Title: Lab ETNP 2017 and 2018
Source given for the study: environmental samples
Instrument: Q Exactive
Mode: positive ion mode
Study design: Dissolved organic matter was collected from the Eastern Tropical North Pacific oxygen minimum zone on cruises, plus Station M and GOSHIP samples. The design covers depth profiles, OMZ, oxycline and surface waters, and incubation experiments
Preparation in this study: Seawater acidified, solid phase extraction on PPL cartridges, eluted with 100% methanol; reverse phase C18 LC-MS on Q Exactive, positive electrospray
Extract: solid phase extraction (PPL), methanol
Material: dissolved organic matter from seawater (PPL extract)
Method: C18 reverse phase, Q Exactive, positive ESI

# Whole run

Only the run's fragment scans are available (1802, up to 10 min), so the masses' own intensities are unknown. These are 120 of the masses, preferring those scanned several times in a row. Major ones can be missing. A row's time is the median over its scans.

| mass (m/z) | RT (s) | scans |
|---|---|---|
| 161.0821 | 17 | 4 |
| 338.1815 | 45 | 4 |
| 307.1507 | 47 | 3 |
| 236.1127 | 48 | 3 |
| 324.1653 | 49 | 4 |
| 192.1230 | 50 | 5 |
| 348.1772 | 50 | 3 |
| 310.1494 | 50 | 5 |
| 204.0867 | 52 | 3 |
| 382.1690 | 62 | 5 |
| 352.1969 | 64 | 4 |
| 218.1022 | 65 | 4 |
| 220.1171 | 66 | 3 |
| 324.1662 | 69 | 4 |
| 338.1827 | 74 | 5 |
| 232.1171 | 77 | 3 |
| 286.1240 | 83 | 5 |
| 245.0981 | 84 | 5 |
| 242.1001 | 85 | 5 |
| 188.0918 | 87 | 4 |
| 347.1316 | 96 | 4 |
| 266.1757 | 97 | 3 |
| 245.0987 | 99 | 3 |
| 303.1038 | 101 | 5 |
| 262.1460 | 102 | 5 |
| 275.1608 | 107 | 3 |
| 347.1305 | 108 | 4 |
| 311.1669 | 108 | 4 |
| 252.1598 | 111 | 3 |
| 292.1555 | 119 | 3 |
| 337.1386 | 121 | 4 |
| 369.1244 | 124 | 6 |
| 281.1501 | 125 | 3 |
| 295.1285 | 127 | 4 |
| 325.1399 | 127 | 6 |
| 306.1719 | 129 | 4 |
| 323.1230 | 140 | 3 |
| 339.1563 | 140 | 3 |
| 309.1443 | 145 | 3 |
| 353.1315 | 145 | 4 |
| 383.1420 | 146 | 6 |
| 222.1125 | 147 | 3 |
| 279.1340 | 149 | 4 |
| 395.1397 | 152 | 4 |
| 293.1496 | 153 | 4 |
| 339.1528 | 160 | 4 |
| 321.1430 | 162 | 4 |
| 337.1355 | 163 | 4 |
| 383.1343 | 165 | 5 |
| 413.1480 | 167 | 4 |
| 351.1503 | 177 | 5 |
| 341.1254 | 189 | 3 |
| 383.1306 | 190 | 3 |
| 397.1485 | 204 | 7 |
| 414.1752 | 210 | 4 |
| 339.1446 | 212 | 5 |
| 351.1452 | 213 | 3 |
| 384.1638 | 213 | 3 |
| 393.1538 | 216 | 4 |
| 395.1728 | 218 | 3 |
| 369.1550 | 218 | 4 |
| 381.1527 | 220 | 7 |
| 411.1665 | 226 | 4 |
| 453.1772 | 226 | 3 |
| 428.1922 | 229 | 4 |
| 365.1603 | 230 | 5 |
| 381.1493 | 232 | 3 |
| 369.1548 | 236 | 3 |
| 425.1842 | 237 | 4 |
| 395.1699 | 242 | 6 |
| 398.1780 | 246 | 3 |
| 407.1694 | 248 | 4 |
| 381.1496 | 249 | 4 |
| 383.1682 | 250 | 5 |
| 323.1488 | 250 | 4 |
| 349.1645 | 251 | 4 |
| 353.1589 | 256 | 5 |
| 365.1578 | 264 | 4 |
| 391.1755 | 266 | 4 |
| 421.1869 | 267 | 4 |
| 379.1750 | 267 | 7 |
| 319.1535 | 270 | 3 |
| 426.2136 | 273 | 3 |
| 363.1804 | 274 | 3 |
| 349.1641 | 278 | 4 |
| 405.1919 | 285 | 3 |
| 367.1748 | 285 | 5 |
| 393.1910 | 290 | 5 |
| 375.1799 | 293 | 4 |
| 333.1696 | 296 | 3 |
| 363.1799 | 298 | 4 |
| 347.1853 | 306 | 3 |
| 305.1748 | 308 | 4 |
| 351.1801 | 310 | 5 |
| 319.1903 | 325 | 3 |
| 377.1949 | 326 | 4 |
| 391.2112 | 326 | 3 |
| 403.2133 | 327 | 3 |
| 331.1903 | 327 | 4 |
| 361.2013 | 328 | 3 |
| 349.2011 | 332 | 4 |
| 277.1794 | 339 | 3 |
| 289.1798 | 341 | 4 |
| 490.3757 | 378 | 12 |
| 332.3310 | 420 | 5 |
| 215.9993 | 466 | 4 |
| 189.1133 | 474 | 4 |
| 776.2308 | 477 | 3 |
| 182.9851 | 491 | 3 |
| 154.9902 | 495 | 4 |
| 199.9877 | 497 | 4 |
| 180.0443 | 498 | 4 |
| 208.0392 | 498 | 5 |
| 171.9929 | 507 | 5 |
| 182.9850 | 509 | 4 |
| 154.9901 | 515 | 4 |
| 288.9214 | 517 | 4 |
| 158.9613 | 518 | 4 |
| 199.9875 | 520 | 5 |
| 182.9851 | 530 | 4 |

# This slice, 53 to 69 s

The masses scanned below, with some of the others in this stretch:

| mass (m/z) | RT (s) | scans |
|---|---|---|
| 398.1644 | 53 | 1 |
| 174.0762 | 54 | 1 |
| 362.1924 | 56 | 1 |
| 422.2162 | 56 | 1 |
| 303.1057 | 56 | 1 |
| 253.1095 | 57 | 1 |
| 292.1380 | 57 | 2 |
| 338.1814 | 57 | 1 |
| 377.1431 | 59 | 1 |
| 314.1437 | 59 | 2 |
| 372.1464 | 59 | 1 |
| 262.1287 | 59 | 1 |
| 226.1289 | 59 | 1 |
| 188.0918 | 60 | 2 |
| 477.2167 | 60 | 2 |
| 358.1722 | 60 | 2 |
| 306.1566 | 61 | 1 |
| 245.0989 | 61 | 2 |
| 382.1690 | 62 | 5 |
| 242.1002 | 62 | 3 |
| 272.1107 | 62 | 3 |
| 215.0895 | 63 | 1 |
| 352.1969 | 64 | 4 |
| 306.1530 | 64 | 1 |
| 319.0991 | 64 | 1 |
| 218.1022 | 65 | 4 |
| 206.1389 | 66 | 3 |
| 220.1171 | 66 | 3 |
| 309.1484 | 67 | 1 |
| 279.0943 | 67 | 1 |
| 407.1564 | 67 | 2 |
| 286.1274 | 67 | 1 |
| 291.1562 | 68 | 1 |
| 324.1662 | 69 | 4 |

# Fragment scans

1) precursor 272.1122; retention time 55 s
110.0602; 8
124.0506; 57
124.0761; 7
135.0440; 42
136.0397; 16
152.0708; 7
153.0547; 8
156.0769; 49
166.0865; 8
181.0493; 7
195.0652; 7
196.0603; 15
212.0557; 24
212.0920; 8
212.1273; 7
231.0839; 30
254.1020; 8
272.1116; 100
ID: Precursor loses H2O to 254.1020, C2H4O2 to 212.0920, C3H9NO2 to 181.0493, C6H10O5 to 110.0602. By mass alone: 153.0547 C8H9O3+, 152.0708 C8H10NO2+, 124.0761 C7H10NO+, 124.0506 C5H6N3O+, 110.0602 C6H8NO+. No confident formula. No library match.

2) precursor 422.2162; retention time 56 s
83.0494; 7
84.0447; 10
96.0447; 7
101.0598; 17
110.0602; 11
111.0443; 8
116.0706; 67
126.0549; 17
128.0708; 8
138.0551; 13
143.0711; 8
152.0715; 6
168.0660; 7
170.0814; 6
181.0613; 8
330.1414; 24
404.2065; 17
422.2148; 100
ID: Best ion formula, uncertain: C22H32NO7+.
Fragment ions: 422.2148 = precursor; 404.2065 = C22H30NO6+; 170.0814 = C8H12NO3+; 168.0660 = C8H10NO3+; 152.0715 = C8H10NO2+; 143.0711 = C7H11O3+; 138.0551 = C7H8NO2+; 128.0708 = C6H10NO2+; 126.0549 = C6H8NO2+; 116.0706 = C5H10NO2+; 111.0443 = C6H7O2+; 110.0602 = C6H8NO+; 101.0598 = C5H9O2+; 96.0447 = C5H6NO+; 84.0447 = C4H6NO+; 83.0494 = C5H7O+

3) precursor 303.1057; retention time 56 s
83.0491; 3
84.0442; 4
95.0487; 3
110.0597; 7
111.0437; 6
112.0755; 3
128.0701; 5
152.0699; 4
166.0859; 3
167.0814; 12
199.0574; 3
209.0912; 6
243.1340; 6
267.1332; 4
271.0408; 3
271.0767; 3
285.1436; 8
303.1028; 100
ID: By mass alone: 84.0442 C4H6NO+, 83.0491 C5H7O+. No confident formula. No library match.

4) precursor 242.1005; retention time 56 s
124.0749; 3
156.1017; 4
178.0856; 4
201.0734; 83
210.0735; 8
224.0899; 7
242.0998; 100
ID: Precursor loses CH4O to 210.0735. Ranked ion formulas (unconfirmed): C9H17NNaO5+, score 0.16. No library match.

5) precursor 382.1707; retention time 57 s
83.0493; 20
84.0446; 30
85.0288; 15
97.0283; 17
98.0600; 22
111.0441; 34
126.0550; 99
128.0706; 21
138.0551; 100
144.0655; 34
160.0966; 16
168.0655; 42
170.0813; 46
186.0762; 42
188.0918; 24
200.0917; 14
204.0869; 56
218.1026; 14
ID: Likely formula C15H27NO10 ([M+H]+, ion C15H28NO10+). Likely class: Organooxygen compounds.
Fragment ions: 218.1026 = C9H16NO5+; 204.0869 = C8H14NO5+; 200.0917 = C9H14NO4+; 188.0918 = C8H14NO4+; 186.0762 = C8H12NO4+; 170.0813 = C8H12NO3+; 168.0655 = C8H10NO3+; 160.0966 = C7H14NO3+; 144.0655 = C6H10NO3+; 138.0551 = C7H8NO2+; 128.0706 = C6H10NO2+; 126.0550 = C6H8NO2+; 111.0441 = C6H7O2+; 98.0600 = C5H8NO+; 97.0283 = C5H5O2+; 85.0288 = C4H5O2+; 84.0446 = C4H6NO+; 83.0493 = C5H7O+

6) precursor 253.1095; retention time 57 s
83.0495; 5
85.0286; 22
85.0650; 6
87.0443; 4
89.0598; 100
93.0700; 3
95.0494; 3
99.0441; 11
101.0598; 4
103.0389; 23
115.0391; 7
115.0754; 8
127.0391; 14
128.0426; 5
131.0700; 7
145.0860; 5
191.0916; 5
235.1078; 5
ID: By mass alone: 115.0754 C6H11O2+, 103.0389 C4H7O3+, 89.0598 C4H9O2+, 85.0650 C5H9O+. Ranked ion formulas (unconfirmed): C10H21O5S+, score 0.17. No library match.

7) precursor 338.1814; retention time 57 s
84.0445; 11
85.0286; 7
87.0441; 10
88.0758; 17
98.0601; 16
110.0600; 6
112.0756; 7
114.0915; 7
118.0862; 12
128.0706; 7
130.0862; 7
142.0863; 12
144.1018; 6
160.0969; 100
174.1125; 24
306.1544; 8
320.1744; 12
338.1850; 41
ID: Likely formula C14H27NO8 ([M+H]+, ion C14H28NO8+).
Fragment ions: 306.1544 = C13H24NO7+; 174.1125 = C8H16NO3+; 160.0969 = C7H14NO3+; 144.1018 = C7H14NO2+; 142.0863 = C7H12NO2+; 130.0862 = C6H12NO2+; 128.0706 = C6H10NO2+; 118.0862 = C5H12NO2+; 114.0915 = C6H12NO+; 112.0756 = C6H10NO+; 110.0600 = C6H8NO+; 98.0601 = C5H8NO+; 88.0758 = C4H10NO+; 87.0441 = C4H7O2+; 85.0286 = C4H5O2+; 84.0445 = C4H6NO+

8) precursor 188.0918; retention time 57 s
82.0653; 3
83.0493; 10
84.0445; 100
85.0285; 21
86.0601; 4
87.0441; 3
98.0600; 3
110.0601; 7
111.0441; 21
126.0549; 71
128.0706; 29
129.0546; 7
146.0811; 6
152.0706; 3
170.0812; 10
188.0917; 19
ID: The ion is C8H14NO4+. Likely class: Organooxygen compounds. Possibly formed in the source.
Fragment ions: 188.0917 = precursor; 170.0812 = C8H12NO3+; 146.0811 = C6H12NO3+; 129.0546 = C6H9O3+; 128.0706 = C6H10NO2+; 126.0549 = C6H8NO2+; 111.0441 = C6H7O2+; 110.0601 = C6H8NO+; 85.0285 = C4H5O2+; 84.0445 = C4H6NO+; 83.0493 = C5H7O+

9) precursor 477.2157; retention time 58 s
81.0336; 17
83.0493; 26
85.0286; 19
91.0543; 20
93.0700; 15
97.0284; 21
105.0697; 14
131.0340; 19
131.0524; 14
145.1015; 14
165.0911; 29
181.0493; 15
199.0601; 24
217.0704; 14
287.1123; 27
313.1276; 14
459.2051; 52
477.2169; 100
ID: Precursor loses H2O to 459.2051. By mass alone: 145.1015 C11H13+, 105.0697 C8H9+, 97.0284 C5H5O2+, 93.0700 C7H9+, 91.0543 C7H7+, 85.0286 C4H5O2+, 83.0493 C5H7O+, 81.0336 C5H5O+. Ranked ion formulas (unconfirmed): C22H37O9S+, score 0.20. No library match.

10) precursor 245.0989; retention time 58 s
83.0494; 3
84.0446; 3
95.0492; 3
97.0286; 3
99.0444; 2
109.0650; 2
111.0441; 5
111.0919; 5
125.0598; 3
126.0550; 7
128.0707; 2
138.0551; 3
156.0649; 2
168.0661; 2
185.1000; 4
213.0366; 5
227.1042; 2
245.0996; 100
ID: Best ion formula, uncertain: C9H18NaO6+. This scan alone may not settle the call.

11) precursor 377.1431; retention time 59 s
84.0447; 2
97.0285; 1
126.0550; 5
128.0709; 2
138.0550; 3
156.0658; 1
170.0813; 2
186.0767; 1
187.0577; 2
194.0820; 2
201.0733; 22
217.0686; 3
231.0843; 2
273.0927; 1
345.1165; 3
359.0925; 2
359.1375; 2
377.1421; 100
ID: Precursor loses CH4O to 345.1165, C6H10O4 to 231.0843. By mass alone: 170.0813 C8H12NO3+, 156.0658 C7H10NO3+, 138.0550 C7H8NO2+, 128.0709 C6H10NO2+, 126.0550 C6H8NO2+, 97.0285 C5H5O2+, 84.0447 C4H6NO+. No confident formula. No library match.

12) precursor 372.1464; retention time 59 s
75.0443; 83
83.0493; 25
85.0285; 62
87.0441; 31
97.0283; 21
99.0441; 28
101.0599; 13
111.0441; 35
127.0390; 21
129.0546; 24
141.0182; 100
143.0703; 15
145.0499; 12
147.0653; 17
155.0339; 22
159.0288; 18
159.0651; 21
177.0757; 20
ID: Ranked ion formulas (unconfirmed): C17H26NO6S+, score 0.50. Under C17H26NO6S+: fragments: 177.0757 C7H13O5+, 159.0651 C7H11O4+, 159.0288 C6H7O5+, 155.0339 C7H7O4+, 147.0653 C6H11O4+, 145.0499 C6H9O4+, 143.0703 C7H11O3+, 141.0182 C6H5O4+, 129.0546 C6H9O3+, 127.0390 C6H7O3+, 111.0441 C6H7O2+, 101.0599 C5H9O2+, 99.0441 C5H7O2+, 97.0283 C5H5O2+, 87.0441 C4H7O2+, 85.0285 C4H5O2+, 83.0493 C5H7O+, 75.0443 C3H7O2+. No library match.

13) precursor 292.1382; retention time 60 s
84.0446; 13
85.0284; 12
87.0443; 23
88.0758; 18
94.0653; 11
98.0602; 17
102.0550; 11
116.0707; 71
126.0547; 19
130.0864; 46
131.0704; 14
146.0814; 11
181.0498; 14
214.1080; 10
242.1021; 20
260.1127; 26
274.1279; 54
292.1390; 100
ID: The ion is C12H22NO7+.
Fragment ions: 292.1390 = precursor; 274.1279 = C12H20NO6+; 260.1127 = C11H18NO6+; 242.1021 = C11H16NO5+; 214.1080 = C10H16NO4+; 181.0498 = C9H9O4+; 146.0814 = C6H12NO3+; 131.0704 = C6H11O3+; 130.0864 = C6H12NO2+; 126.0547 = C6H8NO2+; 116.0707 = C5H10NO2+; 102.0550 = C4H8NO2+; 98.0602 = C5H8NO+; 94.0653 = C6H8N+; 88.0758 = C4H10NO+; 87.0443 = C4H7O2+; 85.0284 = C4H5O2+; 84.0446 = C4H6NO+

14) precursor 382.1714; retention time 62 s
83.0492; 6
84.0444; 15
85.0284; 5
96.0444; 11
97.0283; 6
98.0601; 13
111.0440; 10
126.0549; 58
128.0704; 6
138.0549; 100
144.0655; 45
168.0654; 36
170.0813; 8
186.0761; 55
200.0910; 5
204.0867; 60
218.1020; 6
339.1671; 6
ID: Likely formula C15H27NO10 ([M+H]+, ion C15H28NO10+). Likely class: Organooxygen compounds.
Fragment ions: 218.1020 = C9H16NO5+; 204.0867 = C8H14NO5+; 200.0910 = C9H14NO4+; 186.0761 = C8H12NO4+; 170.0813 = C8H12NO3+; 168.0654 = C8H10NO3+; 144.0655 = C6H10NO3+; 138.0549 = C7H8NO2+; 128.0704 = C6H10NO2+; 126.0549 = C6H8NO2+; 111.0440 = C6H7O2+; 98.0601 = C5H8NO+; 97.0283 = C5H5O2+; 96.0444 = C5H6NO+; 85.0284 = C4H5O2+; 84.0444 = C4H6NO+; 83.0492 = C5H7O+

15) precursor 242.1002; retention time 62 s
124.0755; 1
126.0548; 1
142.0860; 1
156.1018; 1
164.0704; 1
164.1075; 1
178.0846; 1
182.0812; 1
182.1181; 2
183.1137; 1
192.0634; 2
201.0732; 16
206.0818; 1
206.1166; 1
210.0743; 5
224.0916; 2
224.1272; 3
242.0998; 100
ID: Best ion formula, uncertain: C9H17NNaO5+.
Fragment ions: 242.0998 = precursor; 210.0743 = C8H13NNaO4+; 201.0732 = C7H14NaO5+; 182.0812 = C9H12NO3+; 178.0846 = C8H13NNaO2+; 164.0704 = C9H10NO2+; 156.1018 = C8H14NO2+; 142.0860 = C7H12NO2+; 126.0548 = C6H8NO2+; 124.0755 = C7H10NO+

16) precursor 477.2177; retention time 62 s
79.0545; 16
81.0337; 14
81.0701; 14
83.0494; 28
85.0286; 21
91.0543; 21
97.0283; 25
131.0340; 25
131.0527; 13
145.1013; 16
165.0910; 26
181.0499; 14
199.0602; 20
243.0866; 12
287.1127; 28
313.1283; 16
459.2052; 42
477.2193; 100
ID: By mass alone: 145.1013 C11H13+, 91.0543 C7H7+, 85.0286 C4H5O2+, 83.0494 C5H7O+, 81.0701 C6H9+, 81.0337 C5H5O+, 79.0545 C6H7+. No confident formula. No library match.

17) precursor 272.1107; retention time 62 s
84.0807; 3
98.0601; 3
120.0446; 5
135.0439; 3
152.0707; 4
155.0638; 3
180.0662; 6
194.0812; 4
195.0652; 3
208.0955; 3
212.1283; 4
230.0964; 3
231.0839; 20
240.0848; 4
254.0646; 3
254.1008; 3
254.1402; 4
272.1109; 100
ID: The ion is C10H19NNaO6+. This ion alone may not settle the call.
Fragment ions: 272.1109 = precursor; 254.1008 = C10H17NNaO5+; 240.0848 = C9H15NNaO5+; 231.0839 = C8H16NaO6+; 195.0652 = C10H11O4+; 194.0812 = C10H12NO3+; 180.0662 = C9H10NO3+; 152.0707 = C8H10NO2+; 135.0439 = C8H7O2+; 120.0446 = C7H6NO+; 98.0601 = C5H8NO+; 84.0807 = C5H10N+

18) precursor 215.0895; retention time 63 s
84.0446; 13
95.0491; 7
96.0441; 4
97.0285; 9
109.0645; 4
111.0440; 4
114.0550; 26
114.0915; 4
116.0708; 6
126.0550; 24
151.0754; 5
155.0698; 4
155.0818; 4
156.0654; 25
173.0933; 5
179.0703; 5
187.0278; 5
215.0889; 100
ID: Best ion formula, uncertain: C8H16NaO5+. This scan alone may not settle the call.

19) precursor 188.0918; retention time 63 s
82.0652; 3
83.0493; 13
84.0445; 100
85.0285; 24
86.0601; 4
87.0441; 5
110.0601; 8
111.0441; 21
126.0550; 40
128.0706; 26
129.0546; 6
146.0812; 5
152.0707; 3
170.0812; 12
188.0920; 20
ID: The ion is C8H14NO4+. Likely class: Organooxygen compounds. Possibly formed in the source.
Fragment ions: 188.0920 = precursor; 170.0812 = C8H12NO3+; 146.0812 = C6H12NO3+; 129.0546 = C6H9O3+; 128.0706 = C6H10NO2+; 126.0550 = C6H8NO2+; 111.0441 = C6H7O2+; 110.0601 = C6H8NO+; 87.0441 = C4H7O2+; 85.0285 = C4H5O2+; 84.0445 = C4H6NO+; 83.0493 = C5H7O+

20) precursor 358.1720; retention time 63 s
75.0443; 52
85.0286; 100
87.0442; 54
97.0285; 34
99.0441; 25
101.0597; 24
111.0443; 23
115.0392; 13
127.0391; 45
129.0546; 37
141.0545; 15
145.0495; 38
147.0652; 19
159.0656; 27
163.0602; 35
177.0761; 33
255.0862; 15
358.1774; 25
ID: Likely formula C13H24O10 ([M+NH4]+, ion C13H28NO10+). Likely class: Organooxygen compounds.
Fragment ions: 255.0862 = C12H15O6+; 177.0761 = C7H13O5+; 163.0602 = C6H11O5+; 159.0656 = C7H11O4+; 147.0652 = C6H11O4+; 145.0495 = C6H9O4+; 141.0545 = C7H9O3+; 129.0546 = C6H9O3+; 127.0391 = C6H7O3+; 115.0392 = C5H7O3+; 111.0443 = C6H7O2+; 101.0597 = C5H9O2+; 99.0441 = C5H7O2+; 97.0285 = C5H5O2+; 87.0442 = C4H7O2+; 85.0286 = C4H5O2+; 75.0443 = C3H7O2+

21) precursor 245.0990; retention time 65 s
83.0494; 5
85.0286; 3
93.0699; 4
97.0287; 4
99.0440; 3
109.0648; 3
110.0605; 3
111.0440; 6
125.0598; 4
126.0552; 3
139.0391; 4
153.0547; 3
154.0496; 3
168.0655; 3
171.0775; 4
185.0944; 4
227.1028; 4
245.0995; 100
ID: Best ion formula, uncertain: C9H18NaO6+.

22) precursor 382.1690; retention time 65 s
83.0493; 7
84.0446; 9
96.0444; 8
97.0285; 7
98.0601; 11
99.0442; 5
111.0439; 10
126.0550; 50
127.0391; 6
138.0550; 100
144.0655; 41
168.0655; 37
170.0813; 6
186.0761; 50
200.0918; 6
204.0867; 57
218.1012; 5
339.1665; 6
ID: Likely formula C15H27NO10 ([M+H]+, ion C15H28NO10+). Likely class: Organooxygen compounds.
Fragment ions: 339.1665 = C14H27O9+; 218.1012 = C9H16NO5+; 204.0867 = C8H14NO5+; 200.0918 = C9H14NO4+; 186.0761 = C8H12NO4+; 170.0813 = C8H12NO3+; 168.0655 = C8H10NO3+; 144.0655 = C6H10NO3+; 138.0550 = C7H8NO2+; 127.0391 = C6H7O3+; 126.0550 = C6H8NO2+; 111.0439 = C6H7O2+; 99.0442 = C5H7O2+; 98.0601 = C5H8NO+; 97.0285 = C5H5O2+; 96.0444 = C5H6NO+; 84.0446 = C4H6NO+; 83.0493 = C5H7O+

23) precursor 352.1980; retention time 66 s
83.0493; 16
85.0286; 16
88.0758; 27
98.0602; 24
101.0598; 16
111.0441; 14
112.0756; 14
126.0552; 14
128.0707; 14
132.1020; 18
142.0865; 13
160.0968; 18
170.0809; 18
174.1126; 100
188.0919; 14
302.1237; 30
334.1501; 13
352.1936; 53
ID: By mass alone: 174.1126 C8H16NO3+, 160.0968 C7H14NO3+, 142.0865 C7H12NO2+, 132.1020 C6H14NO2+, 128.0707 C6H10NO2+, 126.0552 C6H8NO2+, 112.0756 C6H10NO+, 111.0441 C6H7O2+, 101.0598 C5H9O2+, 98.0602 C5H8NO+, 88.0758 C4H10NO+, 85.0286 C4H5O2+, 83.0493 C5H7O+. No confident formula. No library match.

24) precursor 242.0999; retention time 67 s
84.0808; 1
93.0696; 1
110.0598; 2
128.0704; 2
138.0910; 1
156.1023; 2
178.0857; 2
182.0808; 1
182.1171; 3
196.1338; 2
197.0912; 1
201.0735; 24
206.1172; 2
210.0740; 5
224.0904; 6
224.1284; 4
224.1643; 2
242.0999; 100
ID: Best ion formula, uncertain: C9H17NNaO5+.
Fragment ions: 242.0999 = precursor; 224.0904 = C9H15NNaO4+; 210.0740 = C8H13NNaO4+; 201.0735 = C7H14NaO5+; 182.0808 = C9H12NO3+; 156.1023 = C8H14NO2+; 138.0910 = C8H12NO+; 128.0704 = C6H10NO2+; 110.0598 = C6H8NO+; 93.0696 = C7H9+; 84.0808 = C5H10N+

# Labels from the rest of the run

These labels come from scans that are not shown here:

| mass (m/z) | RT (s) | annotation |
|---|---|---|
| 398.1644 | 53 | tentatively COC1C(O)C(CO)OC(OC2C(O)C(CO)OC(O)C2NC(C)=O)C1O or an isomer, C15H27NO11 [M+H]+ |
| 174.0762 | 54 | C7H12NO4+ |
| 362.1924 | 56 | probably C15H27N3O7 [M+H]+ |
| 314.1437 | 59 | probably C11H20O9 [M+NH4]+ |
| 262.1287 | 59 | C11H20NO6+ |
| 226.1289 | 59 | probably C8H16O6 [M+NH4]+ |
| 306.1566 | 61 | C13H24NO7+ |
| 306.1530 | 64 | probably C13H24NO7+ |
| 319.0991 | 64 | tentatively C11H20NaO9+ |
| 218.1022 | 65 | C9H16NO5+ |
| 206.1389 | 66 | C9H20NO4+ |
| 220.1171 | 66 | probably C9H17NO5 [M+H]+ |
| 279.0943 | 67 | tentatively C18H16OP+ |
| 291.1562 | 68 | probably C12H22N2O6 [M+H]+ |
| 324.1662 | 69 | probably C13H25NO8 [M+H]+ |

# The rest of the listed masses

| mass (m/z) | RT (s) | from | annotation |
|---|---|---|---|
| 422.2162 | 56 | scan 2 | tentatively C22H32NO7+ |
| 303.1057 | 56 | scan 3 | unlabelled |
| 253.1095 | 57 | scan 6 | unlabelled |
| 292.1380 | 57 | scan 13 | C12H22NO7+ |
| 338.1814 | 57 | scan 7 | probably C14H27NO8 [M+H]+ |
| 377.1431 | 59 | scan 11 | unlabelled |
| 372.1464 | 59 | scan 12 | unlabelled |
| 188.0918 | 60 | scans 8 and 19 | C8H14NO4+ |
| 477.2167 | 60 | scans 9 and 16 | unlabelled |
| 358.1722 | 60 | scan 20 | probably C13H24O10 [M+NH4]+ |
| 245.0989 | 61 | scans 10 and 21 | tentatively C9H18NaO6+ |
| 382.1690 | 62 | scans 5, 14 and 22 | probably C15H27NO10 [M+H]+ |
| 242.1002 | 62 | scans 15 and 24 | tentatively C9H17NNaO5+ |
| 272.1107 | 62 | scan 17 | probably C10H19NNaO6+ |
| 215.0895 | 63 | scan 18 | tentatively C8H16NaO5+ |
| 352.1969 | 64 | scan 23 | unlabelled |
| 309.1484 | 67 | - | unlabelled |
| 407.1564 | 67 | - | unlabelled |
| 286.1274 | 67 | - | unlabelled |